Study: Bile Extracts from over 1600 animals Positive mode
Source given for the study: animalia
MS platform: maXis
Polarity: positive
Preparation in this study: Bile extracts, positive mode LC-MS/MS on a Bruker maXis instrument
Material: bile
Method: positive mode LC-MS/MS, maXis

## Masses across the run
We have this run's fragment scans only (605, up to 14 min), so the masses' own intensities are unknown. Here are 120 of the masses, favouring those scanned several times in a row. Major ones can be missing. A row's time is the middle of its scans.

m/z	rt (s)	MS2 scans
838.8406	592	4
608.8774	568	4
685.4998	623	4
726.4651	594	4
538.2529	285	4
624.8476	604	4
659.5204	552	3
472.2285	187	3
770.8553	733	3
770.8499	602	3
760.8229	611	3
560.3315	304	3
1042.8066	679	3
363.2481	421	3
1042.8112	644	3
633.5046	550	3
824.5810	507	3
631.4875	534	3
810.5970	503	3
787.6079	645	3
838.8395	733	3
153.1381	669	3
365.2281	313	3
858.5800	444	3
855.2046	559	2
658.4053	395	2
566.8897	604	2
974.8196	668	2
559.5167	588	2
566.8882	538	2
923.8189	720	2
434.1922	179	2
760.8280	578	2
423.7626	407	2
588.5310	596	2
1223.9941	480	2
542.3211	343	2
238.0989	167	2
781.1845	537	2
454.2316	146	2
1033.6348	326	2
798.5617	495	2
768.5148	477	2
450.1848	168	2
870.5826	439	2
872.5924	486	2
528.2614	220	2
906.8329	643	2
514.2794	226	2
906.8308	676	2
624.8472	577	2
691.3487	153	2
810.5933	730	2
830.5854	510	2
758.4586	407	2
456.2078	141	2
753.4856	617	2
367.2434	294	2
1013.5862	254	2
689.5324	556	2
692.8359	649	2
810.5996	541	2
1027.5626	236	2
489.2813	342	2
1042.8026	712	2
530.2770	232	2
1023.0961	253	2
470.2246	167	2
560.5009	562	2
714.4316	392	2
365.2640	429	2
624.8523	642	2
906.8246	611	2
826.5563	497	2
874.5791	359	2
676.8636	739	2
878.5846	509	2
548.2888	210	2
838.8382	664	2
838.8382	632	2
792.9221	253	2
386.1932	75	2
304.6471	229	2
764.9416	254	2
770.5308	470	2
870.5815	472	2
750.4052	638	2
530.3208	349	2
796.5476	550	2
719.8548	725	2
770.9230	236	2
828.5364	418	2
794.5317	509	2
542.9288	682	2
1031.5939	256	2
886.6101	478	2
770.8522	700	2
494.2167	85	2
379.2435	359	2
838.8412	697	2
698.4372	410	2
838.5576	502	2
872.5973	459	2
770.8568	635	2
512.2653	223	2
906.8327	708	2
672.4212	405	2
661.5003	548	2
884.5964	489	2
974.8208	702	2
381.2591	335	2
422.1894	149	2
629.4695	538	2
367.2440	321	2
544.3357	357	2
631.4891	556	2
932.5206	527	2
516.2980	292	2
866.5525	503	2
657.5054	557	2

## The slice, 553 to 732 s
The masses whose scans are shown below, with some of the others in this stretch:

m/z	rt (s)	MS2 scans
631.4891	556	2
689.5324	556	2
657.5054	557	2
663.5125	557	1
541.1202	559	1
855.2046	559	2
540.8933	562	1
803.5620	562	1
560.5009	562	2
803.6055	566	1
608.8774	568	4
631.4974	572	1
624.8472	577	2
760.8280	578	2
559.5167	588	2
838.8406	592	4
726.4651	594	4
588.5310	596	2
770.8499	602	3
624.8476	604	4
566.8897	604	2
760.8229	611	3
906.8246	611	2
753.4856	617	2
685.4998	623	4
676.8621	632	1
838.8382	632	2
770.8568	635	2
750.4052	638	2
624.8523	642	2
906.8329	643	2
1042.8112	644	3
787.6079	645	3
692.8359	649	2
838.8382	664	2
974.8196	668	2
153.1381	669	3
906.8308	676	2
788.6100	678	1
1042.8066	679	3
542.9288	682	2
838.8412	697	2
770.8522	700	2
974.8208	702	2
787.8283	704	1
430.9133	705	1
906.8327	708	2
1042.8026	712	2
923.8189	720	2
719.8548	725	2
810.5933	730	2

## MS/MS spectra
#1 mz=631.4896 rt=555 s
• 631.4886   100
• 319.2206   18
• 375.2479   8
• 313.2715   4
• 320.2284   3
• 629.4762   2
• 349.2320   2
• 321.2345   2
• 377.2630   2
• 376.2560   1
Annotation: Tentative composition C37H68NaO6+.
Peaks: 313.2715 C19H37O3+; 319.2206 C18H32NaO3+; 349.2320 C19H34NaO4+; 375.2479 C21H36NaO4+; 377.2630 C21H38NaO4+; 631.4886 precursor

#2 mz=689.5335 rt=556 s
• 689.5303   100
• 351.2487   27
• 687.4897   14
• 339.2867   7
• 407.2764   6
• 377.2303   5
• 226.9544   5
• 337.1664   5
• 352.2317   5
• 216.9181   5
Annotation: Ion formula C40H74NaO7+; adduct and structure open. This scan alone may not settle the call.

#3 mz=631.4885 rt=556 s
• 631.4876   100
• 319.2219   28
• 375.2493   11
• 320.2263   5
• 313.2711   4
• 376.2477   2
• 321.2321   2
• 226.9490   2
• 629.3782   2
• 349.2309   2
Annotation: Tentative composition C37H68NaO6+.
Peaks: 313.2711 C19H37O3+; 319.2219 C18H32NaO3+; 349.2309 C19H34NaO4+; 375.2493 C21H36NaO4+; 631.4876 precursor

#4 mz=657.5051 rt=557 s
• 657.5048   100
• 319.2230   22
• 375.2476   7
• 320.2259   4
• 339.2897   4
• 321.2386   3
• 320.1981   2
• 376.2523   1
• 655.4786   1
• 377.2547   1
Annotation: Tentative composition C39H70NaO6+.
Peaks: 375.2476 C21H36NaO4+; 657.5048 precursor

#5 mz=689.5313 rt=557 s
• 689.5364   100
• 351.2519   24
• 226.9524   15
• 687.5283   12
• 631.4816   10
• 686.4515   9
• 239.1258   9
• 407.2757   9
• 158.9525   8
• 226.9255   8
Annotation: Ion formula C40H74NaO7+; adduct and structure open. This scan alone may not settle the call.

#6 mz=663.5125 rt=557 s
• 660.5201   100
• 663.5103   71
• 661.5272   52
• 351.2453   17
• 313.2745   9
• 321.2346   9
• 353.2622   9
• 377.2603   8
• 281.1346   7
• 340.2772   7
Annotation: Tentative composition C38H72NaO7+. This scan alone may not settle the call. Some main peaks are unassigned, so the spectrum may be mixed.

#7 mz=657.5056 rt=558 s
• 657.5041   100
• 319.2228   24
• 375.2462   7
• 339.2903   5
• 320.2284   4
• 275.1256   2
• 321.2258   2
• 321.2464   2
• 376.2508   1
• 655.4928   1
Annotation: Tentative composition C39H70NaO6+.
Peaks: 375.2462 C21H36NaO4+; 657.5041 precursor

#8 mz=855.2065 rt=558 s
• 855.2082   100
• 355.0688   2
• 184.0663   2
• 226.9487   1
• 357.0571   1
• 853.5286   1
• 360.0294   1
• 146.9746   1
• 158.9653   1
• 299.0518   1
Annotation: Tentative composition C42H40NaO18+. This scan alone may not settle the call.

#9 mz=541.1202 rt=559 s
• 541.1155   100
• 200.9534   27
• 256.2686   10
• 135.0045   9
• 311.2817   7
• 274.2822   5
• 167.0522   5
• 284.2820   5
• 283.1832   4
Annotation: Reads as siloxane background ion. This scan alone may not settle the call.

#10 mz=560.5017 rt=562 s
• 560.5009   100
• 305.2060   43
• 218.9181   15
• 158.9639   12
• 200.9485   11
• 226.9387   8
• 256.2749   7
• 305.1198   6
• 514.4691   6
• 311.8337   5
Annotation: Tentative composition C36H66NO3+. This scan alone may not settle the call.

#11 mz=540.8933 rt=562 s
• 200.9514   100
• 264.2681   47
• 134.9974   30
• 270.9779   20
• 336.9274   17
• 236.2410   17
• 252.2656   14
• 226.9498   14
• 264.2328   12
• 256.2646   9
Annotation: Reads as inorganic or metal-containing ion. This scan alone may not settle the call.

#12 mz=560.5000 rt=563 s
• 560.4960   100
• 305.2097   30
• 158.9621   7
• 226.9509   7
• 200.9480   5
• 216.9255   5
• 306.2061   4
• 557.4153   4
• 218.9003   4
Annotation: A weak lead: Cer 36:4;O2, C36H65NO3, [M+H]+. This scan alone may not settle the call.
Peaks: 305.2097 C19H29O3+; 306.2061 C18H28NO3+

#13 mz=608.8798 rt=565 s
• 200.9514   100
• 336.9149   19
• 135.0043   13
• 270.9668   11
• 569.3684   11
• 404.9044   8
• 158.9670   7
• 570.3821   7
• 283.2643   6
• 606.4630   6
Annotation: Reads as inorganic or metal-containing ion. This scan alone may not settle the call.

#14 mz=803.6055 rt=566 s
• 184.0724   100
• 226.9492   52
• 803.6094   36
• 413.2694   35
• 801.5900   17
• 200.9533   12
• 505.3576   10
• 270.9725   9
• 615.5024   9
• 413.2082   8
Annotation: A weak lead: SM 42:7;O2, C47H83N2O6P, [M+H]+.

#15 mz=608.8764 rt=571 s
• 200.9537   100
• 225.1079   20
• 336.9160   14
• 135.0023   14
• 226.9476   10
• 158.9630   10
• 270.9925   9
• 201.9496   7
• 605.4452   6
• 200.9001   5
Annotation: Reads as inorganic or metal-containing ion. This scan alone may not settle the call.

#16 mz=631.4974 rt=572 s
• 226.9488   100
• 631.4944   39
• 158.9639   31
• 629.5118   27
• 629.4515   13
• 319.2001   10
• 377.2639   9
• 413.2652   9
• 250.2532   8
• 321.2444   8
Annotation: Tentative composition C37H68NaO6+. Another ion of the same compound would help confirm this. Some main peaks are unassigned, so the spectrum may be mixed.

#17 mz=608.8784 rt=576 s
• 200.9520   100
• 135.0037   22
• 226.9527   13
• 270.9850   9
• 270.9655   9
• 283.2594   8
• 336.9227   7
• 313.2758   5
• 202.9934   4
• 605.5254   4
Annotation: Reads as inorganic or metal-containing ion.

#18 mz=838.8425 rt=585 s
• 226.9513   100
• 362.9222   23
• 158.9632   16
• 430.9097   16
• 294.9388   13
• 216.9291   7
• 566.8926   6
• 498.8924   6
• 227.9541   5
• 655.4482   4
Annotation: Reads as salt cluster ion.

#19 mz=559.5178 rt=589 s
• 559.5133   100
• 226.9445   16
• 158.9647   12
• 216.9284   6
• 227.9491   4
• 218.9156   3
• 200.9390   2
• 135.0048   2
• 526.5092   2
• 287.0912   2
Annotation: Reads as inorganic or metal-containing ion.

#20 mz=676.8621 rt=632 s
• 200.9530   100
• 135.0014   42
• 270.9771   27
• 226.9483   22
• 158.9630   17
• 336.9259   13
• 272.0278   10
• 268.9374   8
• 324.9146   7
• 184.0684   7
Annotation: Reads as inorganic or metal-containing ion.

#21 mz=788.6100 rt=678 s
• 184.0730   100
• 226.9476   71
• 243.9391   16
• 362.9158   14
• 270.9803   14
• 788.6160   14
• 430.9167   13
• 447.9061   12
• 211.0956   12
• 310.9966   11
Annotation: Tentative composition C44H87NO8P+.

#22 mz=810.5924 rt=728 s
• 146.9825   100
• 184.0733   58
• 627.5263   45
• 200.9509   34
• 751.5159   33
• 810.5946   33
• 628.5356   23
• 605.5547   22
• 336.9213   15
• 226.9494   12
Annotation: Probably PC 38:4, C46H84NO8P, as [M+H]+.
Peaks: 146.9825 C4H4O4P+; 605.5547 C39H73O4+; 810.5946 precursor

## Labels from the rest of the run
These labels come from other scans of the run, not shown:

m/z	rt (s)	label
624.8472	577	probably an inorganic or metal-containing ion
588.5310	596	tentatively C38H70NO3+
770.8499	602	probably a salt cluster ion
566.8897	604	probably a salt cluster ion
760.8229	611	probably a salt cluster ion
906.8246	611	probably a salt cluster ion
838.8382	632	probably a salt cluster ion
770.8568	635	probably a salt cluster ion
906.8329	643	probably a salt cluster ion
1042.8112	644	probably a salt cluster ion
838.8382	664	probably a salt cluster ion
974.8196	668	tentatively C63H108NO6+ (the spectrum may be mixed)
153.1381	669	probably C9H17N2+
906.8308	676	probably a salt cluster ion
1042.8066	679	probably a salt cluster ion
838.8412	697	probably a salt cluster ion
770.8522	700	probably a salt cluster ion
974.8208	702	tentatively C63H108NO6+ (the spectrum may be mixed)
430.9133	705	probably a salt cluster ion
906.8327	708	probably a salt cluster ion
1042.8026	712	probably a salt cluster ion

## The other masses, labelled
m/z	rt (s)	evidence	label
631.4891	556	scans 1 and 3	tentatively C37H68NaO6+
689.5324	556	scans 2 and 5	probably C40H74NaO7+
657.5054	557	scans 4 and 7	tentatively C39H70NaO6+
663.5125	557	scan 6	tentatively C38H72NaO7+ (the spectrum may be mixed)
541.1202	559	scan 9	probably a siloxane background ion
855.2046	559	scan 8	tentatively C42H40NaO18+
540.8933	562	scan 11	probably an inorganic or metal-containing ion
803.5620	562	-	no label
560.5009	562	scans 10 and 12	tentatively Cer 36:4;O2, C36H65NO3 [M+H]+
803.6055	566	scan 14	tentatively SM 42:7;O2, C47H83N2O6P [M+H]+
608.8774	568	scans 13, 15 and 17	probably an inorganic or metal-containing ion
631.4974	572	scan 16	tentatively C37H68NaO6+ (the spectrum may be mixed)
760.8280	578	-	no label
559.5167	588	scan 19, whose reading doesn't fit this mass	no label
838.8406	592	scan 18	probably a salt cluster ion
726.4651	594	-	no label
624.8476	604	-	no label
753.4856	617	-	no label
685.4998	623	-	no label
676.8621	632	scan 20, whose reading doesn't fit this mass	no label
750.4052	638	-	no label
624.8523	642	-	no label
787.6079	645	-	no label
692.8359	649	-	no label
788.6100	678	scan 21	tentatively C44H87NO8P+
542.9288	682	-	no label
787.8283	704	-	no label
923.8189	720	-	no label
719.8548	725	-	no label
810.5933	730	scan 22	likely PC 38:4, C46H84NO8P [M+H]+